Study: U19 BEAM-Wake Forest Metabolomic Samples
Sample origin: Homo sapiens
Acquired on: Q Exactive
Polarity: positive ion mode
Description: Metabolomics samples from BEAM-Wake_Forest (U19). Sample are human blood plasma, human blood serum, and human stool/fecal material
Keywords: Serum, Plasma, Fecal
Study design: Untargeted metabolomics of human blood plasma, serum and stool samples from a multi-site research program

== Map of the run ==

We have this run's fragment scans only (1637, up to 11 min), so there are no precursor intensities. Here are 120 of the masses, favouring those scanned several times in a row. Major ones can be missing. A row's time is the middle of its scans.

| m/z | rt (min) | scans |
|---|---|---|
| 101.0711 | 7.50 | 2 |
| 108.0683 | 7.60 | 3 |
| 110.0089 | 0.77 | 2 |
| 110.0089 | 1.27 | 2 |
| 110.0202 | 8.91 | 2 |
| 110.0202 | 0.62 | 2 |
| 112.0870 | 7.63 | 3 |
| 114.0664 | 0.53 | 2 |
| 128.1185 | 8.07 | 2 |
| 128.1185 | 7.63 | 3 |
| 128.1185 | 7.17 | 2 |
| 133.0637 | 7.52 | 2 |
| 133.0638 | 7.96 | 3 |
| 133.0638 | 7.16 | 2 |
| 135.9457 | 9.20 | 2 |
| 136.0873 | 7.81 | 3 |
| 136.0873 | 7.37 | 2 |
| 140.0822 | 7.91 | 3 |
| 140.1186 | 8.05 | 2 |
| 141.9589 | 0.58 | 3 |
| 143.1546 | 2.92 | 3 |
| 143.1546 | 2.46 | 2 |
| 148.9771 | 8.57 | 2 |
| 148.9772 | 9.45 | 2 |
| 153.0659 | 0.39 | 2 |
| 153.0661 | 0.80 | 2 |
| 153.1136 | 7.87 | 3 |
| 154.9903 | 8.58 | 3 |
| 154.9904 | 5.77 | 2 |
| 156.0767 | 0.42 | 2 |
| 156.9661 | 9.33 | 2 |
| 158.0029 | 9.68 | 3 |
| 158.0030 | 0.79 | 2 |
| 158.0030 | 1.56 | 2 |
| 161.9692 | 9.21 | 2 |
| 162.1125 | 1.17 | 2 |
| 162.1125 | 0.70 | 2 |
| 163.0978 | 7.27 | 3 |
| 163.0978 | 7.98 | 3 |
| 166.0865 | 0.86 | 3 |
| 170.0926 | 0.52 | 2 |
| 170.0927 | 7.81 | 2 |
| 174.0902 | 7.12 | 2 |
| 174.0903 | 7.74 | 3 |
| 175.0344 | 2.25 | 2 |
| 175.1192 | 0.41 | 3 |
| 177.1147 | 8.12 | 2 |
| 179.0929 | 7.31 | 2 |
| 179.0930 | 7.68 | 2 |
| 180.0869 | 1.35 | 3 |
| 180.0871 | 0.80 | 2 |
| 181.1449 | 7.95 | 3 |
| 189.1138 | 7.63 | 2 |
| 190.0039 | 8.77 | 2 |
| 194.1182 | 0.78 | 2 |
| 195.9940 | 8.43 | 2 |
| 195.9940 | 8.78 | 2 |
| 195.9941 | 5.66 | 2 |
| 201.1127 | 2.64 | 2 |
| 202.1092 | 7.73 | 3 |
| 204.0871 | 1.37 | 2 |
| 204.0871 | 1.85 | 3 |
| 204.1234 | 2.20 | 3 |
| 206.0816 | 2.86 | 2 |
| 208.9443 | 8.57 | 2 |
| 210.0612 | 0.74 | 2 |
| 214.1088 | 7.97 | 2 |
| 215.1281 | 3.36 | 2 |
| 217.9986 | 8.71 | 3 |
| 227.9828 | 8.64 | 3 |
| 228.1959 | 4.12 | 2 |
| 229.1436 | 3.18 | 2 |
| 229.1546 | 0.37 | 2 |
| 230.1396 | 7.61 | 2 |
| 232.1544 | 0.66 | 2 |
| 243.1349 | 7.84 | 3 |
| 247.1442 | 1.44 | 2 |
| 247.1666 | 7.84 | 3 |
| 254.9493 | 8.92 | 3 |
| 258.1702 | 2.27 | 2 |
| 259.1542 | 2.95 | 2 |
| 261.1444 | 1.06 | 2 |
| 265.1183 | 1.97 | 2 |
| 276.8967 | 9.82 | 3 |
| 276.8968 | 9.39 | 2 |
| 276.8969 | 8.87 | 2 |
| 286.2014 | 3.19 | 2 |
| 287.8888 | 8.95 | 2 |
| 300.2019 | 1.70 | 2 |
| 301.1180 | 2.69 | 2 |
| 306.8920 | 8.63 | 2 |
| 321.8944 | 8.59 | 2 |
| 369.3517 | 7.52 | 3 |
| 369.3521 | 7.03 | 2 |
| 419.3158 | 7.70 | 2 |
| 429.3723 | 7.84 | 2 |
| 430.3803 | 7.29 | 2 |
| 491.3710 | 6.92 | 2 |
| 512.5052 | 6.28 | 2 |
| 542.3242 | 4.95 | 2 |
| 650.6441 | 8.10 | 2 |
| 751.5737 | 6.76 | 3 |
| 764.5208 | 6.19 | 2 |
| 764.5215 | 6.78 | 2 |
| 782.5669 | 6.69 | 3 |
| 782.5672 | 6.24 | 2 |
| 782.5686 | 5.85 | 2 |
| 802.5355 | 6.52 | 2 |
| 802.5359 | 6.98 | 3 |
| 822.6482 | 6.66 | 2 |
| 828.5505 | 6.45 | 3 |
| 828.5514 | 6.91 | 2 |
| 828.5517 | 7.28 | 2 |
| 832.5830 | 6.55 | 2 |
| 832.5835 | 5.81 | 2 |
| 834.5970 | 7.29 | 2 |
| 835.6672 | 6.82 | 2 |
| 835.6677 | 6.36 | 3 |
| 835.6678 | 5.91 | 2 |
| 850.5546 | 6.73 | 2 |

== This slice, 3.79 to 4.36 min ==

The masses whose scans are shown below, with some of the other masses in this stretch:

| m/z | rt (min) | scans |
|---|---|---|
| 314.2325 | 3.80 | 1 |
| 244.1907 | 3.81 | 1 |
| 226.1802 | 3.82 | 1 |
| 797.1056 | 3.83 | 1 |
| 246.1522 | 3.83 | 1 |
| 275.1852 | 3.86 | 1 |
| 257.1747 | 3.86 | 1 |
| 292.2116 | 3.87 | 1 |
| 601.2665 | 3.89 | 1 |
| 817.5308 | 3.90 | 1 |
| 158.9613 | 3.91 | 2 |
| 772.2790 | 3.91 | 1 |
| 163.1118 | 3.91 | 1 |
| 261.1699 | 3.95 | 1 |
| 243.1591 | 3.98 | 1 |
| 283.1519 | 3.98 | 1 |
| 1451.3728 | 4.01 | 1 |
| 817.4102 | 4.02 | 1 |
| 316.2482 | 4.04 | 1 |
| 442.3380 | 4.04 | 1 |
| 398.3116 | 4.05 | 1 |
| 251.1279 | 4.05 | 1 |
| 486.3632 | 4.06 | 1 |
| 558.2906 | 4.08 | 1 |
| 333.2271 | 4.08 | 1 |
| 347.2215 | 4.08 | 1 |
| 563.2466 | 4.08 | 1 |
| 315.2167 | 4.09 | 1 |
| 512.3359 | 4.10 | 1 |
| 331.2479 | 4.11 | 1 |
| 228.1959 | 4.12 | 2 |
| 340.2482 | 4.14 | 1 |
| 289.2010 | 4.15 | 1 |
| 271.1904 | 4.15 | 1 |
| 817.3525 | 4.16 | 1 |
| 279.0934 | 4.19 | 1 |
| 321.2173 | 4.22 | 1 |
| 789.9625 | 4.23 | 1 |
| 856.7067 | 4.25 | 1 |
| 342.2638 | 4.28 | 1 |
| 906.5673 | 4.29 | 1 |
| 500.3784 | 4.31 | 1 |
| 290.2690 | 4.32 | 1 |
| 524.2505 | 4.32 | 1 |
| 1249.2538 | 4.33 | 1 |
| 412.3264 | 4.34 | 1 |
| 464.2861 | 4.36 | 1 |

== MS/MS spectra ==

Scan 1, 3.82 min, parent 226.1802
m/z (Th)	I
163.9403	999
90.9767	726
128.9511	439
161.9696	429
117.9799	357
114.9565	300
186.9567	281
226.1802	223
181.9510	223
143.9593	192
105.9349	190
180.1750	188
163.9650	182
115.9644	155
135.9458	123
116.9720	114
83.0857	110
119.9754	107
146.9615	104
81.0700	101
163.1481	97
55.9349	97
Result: Losses from the precursor: CH2O2 to 180.1750. Ion formula probably C13H24NO2+. This scan alone may not settle the call. Much of the strong signal is not assigned to this ion.

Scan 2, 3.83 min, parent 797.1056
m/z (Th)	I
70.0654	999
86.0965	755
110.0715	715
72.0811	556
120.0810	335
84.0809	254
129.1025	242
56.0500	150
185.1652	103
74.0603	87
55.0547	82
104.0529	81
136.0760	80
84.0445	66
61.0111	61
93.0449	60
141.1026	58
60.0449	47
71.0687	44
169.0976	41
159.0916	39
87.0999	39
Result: Low-mass fragments fit 120.0810 C8H10N+, 110.0715 C5H8N3+, 86.0965 C5H12N+, 72.0811 C4H10N+, 70.0654 C4H8N+. Commonly read as 120.0810 (phenylalanine immonium), 110.0715 (histidine immonium), 86.0965 (leucine or isoleucine immonium), though other structures fit.

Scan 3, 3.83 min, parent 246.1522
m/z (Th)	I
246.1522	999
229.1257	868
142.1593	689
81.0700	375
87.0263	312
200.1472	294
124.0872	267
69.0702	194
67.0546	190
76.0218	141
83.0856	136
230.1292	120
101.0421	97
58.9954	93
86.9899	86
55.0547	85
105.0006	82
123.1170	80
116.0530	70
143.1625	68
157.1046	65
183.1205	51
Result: Losses from the precursor: NH3 to 229.1257, CH2O2 to 200.1472. Assigned product ions: 229.1257 C12H21O2S+, 142.1593 C9H20N+, 87.0263 C4H7S+, 81.0700 C6H9+. Tentatively 2-octyl-1,3-thiazolidine-4-carboxylic acid, CCCCCCCCC1NC(C(=O)O)CS1 (C12H23NO2S, [M+H]+). (p = 0.70). Class: Carboxylic acids and derivatives.
Ranked candidates for C12H23NO2S [M+H]+:
  2-octyl-1,3-thiazolidine-4-carboxylic acid, CCCCCCCCC1NC(C(=O)O)CS1, p=0.70
  not listed, p=0.30

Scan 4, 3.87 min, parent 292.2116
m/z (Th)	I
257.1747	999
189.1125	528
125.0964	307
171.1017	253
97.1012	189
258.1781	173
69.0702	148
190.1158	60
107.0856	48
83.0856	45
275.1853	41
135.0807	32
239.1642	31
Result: Losses from the precursor: H2O + NH3 to 257.1747. Assigned product ions: 257.1747 C14H25O4+, 189.1125 C9H17O4+, 125.0964 C8H13O+, 107.0856 C8H11+, 97.1012 C7H13+, 69.0702 C5H9+. Tentatively neopentyl glycol azelate, CC(C)(CO)COC(=O)CCCCCCCC(=O)O (C14H26O5, [M+NH4]+). (p = 0.54). Class: Hydroxy acids and derivatives.
Ranked candidates for C14H26O5 [M+NH4]+:
  neopentyl glycol azelate, CC(C)(CO)COC(=O)CCCCCCCC(=O)O, p=0.54
  9-(5-hydroxypentoxy)-9-oxononanoic acid, O=C(O)CCCCCCCC(=O)OCCCCCO, p=0.04
  not listed, p=0.42

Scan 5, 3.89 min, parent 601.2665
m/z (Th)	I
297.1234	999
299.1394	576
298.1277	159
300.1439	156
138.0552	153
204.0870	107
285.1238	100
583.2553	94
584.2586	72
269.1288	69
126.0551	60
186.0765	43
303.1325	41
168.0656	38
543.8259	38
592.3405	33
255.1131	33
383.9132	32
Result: Ion formula probably C33H37N4O7+. (p = 0.65)

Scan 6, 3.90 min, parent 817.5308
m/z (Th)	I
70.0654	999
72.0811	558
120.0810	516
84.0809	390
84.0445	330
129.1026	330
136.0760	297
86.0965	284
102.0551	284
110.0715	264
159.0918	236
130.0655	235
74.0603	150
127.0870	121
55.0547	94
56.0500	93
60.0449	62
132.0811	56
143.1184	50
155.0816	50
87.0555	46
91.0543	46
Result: Low-mass fragments fit 120.0810 C8H10N+, 84.0809 C5H10N+, 84.0445 C4H6NO+, 72.0811 C4H10N+, 70.0654 C4H8N+. Commonly read as 120.0810 (phenylalanine immonium), 84.0809 (lysine or pipecolate immonium), 84.0445 (glutamate or glutamine fragment), though other structures fit.

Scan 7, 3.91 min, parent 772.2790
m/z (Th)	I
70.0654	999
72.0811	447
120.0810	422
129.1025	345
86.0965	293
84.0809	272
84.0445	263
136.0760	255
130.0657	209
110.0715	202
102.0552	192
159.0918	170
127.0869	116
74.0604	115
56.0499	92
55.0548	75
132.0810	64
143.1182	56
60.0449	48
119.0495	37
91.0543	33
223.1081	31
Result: Low-mass fragments fit 129.1025 C6H13N2O+, 120.0810 C8H10N+, 86.0965 C5H12N+, 72.0811 C4H10N+, 70.0654 C4H8N+. Commonly read as 120.0810 (phenylalanine immonium), 86.0965 (leucine or isoleucine immonium), 70.0654 (proline immonium), though other structures fit.

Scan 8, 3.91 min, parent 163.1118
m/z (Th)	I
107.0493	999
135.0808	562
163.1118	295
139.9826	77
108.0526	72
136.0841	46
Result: Losses from the precursor: C2H4 to 135.0808, C4H8 to 107.0493. The ion is C11H15O+. This scan alone may not settle the call. (p = 0.93)

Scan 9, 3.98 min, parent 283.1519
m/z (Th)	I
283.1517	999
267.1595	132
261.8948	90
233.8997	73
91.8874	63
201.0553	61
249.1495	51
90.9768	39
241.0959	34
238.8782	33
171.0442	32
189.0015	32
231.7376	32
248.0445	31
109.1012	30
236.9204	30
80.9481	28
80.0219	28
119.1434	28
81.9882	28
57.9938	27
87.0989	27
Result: Ion formula probably C13H24NaO5+. Another ion of the same compound would help confirm this.

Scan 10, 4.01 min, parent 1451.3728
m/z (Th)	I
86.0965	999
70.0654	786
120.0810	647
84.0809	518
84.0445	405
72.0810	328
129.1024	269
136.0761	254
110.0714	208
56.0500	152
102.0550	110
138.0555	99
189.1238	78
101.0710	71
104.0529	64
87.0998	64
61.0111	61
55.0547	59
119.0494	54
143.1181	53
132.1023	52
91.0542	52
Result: Low-mass fragments fit 120.0810 C8H10N+, 86.0965 C5H12N+, 84.0809 C5H10N+, 84.0445 C4H6NO+, 70.0654 C4H8N+. Commonly read as 120.0810 (phenylalanine immonium), 86.0965 (leucine or isoleucine immonium), 84.0809 (lysine or pipecolate immonium), though other structures fit.

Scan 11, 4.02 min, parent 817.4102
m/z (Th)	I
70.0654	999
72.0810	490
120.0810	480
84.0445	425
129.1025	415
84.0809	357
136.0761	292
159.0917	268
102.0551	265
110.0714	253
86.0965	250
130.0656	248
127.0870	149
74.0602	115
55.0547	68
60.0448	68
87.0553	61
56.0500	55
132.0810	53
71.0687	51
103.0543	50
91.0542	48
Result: Low-mass fragments fit 129.1025 C6H13N2O+, 120.0810 C8H10N+, 84.0445 C4H6NO+, 72.0810 C4H10N+, 70.0654 C4H8N+. Commonly read as 120.0810 (phenylalanine immonium), 84.0445 (glutamate or glutamine fragment), 70.0654 (proline immonium), though other structures fit.

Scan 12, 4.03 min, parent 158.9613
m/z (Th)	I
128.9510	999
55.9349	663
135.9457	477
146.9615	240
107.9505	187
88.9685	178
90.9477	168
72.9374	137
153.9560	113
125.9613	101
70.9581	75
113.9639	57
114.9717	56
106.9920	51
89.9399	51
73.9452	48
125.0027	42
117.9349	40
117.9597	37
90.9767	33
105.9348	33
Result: Likely inorganic or metal-containing ion. (p = 0.80)

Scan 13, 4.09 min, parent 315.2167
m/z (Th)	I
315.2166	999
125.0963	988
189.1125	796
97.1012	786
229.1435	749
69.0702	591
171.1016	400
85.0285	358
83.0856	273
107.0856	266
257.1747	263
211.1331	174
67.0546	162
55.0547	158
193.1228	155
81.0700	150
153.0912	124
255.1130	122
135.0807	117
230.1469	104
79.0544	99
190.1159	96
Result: Ion formula probably C17H31O5+. (p = 0.59)

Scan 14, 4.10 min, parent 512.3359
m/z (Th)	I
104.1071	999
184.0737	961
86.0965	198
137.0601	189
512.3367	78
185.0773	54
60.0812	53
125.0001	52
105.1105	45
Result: Tentatively the lipid LPC 16:0;O (C24H50NO8P, [M+H]+). (p = 0.98)

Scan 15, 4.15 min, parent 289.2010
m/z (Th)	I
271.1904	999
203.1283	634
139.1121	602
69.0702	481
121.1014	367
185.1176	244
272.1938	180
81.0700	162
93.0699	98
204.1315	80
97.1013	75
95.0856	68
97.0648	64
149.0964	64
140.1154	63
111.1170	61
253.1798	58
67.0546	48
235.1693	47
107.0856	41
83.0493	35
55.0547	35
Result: Losses from the precursor: H2O to 271.1904. Tentatively neopentyl glycol sebacate, CC(C)(CO)COC(=O)CCCCCCCCC(=O)O (C15H28O5, [M+H]+). (p = 0.51).
Ranked candidates for C15H28O5 [M+H]+:
  neopentyl glycol sebacate, CC(C)(CO)COC(=O)CCCCCCCCC(=O)O, p=0.51
  10-(5-hydroxypentoxy)-10-oxodecanoic acid, O=C(O)CCCCCCCCC(=O)OCCCCCO, p=0.04
  10-(4-hydroxypentoxy)-10-oxodecanoic acid, CC(O)CCCOC(=O)CCCCCCCCC(=O)O, p=0.04
  not listed, p=0.41

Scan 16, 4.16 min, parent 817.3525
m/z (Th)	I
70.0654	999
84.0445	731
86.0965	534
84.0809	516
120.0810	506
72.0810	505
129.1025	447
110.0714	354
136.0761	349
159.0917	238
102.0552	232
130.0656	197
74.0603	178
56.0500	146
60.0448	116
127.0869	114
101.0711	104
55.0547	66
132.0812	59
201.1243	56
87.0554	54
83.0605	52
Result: Low-mass fragments fit 120.0810 C8H10N+, 86.0965 C5H12N+, 84.0809 C5H10N+, 84.0445 C4H6NO+, 70.0654 C4H8N+. Commonly read as 120.0810 (phenylalanine immonium), 86.0965 (leucine or isoleucine immonium), 84.0809 (lysine or pipecolate immonium), though other structures fit.

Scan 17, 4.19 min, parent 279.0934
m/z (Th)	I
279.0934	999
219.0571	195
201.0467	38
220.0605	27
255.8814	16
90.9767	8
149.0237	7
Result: Losses from the precursor: C6H6 to 201.0467. Ion formula probably C18H16OP+.

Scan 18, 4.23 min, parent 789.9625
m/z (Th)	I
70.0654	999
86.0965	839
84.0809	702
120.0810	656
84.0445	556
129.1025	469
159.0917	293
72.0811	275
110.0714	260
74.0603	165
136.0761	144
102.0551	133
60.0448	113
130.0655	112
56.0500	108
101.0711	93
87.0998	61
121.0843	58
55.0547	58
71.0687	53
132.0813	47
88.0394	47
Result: Low-mass fragments fit 120.0810 C8H10N+, 86.0965 C5H12N+, 84.0809 C5H10N+, 84.0445 C4H6NO+, 70.0654 C4H8N+. Commonly read as 120.0810 (phenylalanine immonium), 86.0965 (leucine or isoleucine immonium), 84.0809 (lysine or pipecolate immonium), though other structures fit.

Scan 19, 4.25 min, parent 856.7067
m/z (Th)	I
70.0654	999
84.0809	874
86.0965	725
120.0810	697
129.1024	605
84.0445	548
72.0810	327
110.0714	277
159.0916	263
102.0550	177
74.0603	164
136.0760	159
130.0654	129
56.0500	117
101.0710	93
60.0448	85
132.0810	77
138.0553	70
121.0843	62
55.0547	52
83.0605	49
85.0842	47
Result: Low-mass fragments fit 129.1024 C6H13N2O+, 120.0810 C8H10N+, 86.0965 C5H12N+, 84.0809 C5H10N+, 70.0654 C4H8N+. Commonly read as 120.0810 (phenylalanine immonium), 86.0965 (leucine or isoleucine immonium), 84.0809 (lysine or pipecolate immonium), though other structures fit.

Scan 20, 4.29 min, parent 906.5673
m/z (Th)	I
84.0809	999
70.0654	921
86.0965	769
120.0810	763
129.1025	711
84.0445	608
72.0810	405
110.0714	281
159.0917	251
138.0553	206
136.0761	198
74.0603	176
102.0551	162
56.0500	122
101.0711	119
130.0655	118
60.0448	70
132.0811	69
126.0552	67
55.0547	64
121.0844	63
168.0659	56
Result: Low-mass fragments fit 129.1025 C6H13N2O+, 120.0810 C8H10N+, 86.0965 C5H12N+, 84.0809 C5H10N+, 70.0654 C4H8N+. Commonly read as 120.0810 (phenylalanine immonium), 86.0965 (leucine or isoleucine immonium), 84.0809 (lysine or pipecolate immonium), though other structures fit.

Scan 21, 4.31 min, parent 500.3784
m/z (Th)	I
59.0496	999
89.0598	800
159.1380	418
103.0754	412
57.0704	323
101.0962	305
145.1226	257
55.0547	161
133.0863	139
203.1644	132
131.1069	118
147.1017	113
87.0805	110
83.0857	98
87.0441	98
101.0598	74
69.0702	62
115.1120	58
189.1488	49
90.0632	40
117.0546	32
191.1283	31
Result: [M+NH4]+ of C24H50O9; a weak lead is CCCCOCCOCCOCCOCCOCCOCCOCCOCCOCCCC or something close to it. (p = 0.51). Class: Organooxygen compounds.
Ranked candidates for C24H50O9 [M+NH4]+:
  CCCCOCCOCCOCCOCCOCCOCCOCCOCCOCCCC, p=0.28
  CCCCOCCOCCOCC(C)OCC(C)OCC(C)OCC(C)OCCOCCO (in silico), p=0.03
  not listed, p=0.69

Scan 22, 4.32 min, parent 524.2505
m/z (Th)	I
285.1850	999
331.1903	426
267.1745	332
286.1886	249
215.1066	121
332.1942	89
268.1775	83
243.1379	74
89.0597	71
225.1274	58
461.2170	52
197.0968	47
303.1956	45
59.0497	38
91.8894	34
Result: Likely formula C26H34O10 ([M+NH4]+, ion C26H38NO10+). (p = 0.87) Class: Prenol lipids.

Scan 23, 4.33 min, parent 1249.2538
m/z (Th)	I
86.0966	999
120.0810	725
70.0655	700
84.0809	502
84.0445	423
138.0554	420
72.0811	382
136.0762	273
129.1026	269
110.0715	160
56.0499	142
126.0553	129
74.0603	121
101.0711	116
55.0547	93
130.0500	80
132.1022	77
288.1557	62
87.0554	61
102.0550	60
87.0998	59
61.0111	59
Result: Low-mass fragments fit 120.0810 C8H10N+, 86.0966 C5H12N+, 84.0809 C5H10N+, 84.0445 C4H6NO+, 70.0655 C4H8N+. Commonly read as 120.0810 (phenylalanine immonium), 86.0966 (leucine or isoleucine immonium), 84.0809 (lysine or pipecolate immonium), though other structures fit.

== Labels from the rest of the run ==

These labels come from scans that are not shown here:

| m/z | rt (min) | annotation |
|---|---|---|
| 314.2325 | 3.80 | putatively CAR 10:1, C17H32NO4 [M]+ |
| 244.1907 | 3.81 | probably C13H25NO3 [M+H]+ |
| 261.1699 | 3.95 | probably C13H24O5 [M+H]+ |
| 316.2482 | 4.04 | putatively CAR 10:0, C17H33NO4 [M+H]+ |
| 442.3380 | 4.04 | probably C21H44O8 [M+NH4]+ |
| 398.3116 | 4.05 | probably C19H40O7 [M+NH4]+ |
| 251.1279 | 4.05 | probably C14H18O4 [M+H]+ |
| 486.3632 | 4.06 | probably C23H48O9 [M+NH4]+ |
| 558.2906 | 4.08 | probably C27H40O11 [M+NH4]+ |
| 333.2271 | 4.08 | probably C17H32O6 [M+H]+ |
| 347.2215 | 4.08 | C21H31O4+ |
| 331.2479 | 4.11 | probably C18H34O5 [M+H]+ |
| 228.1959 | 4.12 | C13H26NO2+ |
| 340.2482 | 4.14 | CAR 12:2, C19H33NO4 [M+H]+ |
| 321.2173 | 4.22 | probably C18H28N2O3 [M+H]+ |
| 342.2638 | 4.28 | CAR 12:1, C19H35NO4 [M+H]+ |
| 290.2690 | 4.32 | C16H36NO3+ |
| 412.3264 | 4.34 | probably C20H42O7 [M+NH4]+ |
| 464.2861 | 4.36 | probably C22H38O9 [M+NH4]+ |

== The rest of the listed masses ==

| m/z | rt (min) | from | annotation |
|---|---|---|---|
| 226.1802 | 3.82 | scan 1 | tentatively C13H24NO2+ (the spectrum may be mixed) |
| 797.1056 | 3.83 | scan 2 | not assigned |
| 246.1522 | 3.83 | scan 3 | tentatively 2-octyl-1,3-thiazolidine-4-carboxylic acid, C12H23NO2S [M+H]+ |
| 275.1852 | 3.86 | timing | probably [M+H]+ of the molecule that gives 292.2116 (tentatively neopentyl glycol azelate), usually a lab contaminant |
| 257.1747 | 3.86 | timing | probably [M+H-H2O]+ of the molecule that gives 292.2116 (tentatively neopentyl glycol azelate), usually a lab contaminant |
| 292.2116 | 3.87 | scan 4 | tentatively neopentyl glycol azelate, C14H26O5 [M+NH4]+, usually a lab contaminant |
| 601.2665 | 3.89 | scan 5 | tentatively C33H37N4O7+ |
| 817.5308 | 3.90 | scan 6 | not assigned |
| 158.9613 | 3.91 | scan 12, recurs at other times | probably an inorganic or metal-containing ion (perhaps background, or a peak's tail) |
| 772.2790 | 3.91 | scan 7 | not assigned |
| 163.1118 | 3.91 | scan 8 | probably C11H15O+ |
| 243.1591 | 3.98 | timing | probably [M+H-H2O]+ of the molecule that gives 261.1699 (C13H24O5) |
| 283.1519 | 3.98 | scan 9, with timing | probably [M+Na]+ of the molecule that gives 261.1699 (C13H24O5) |
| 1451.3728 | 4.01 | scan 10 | not assigned |
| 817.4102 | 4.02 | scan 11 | not assigned |
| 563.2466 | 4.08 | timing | probably [M+Na]+ of the molecule that gives 558.2906 (C27H40O11) |
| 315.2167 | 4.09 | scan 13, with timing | probably [M+H-H2O]+ of the molecule that gives 333.2271 (C17H32O6) |
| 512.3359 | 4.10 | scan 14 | tentatively LPC 16:0;O, C24H50NO8P [M+H]+ |
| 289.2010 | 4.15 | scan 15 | tentatively neopentyl glycol sebacate, C15H28O5 [M+H]+, usually a lab contaminant |
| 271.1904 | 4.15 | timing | probably [M+H-H2O]+ of the molecule that gives 289.2010 (tentatively neopentyl glycol sebacate), usually a lab contaminant |
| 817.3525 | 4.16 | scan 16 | not assigned |
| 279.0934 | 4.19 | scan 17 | tentatively C18H16OP+ |
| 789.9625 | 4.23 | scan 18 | not assigned |
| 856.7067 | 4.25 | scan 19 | not assigned |
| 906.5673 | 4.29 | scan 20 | not assigned |
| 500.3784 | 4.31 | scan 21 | tentatively CCCCOCCOCCOCCOCCOCCOCCOCCOCCOCCCC or an isomer, C24H50O9 [M+NH4]+, usually a lab contaminant |
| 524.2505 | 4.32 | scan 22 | probably C26H34O10 [M+NH4]+ |
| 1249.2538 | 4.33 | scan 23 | not assigned |

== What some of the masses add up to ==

- At 3.87 min, 3 masses probably come from one molecule, tentatively neopentyl glycol azelate (C14H26O5), usually a lab contaminant: 292.2116 [M+NH4]+, 275.1852 [M+H]+ and 257.1747 [M+H-H2O]+.
- At 3.95 min, 3 masses probably come from one molecule, C13H24O5: 261.1699 [M+H]+, 283.1519 [M+Na]+ and 243.1591 [M+H-H2O]+.
- At 4.08 min, 2 masses probably come from one molecule, C27H40O11: 558.2906 [M+NH4]+ and 563.2466 [M+Na]+.
- At 4.08 min, 2 masses probably come from one molecule, C17H32O6: 333.2271 [M+H]+ and 315.2167 [M+H-H2O]+.
- At 4.15 min, 2 masses probably come from one molecule, tentatively neopentyl glycol sebacate (C15H28O5), usually a lab contaminant: 289.2010 [M+H]+ and 271.1904 [M+H-H2O]+.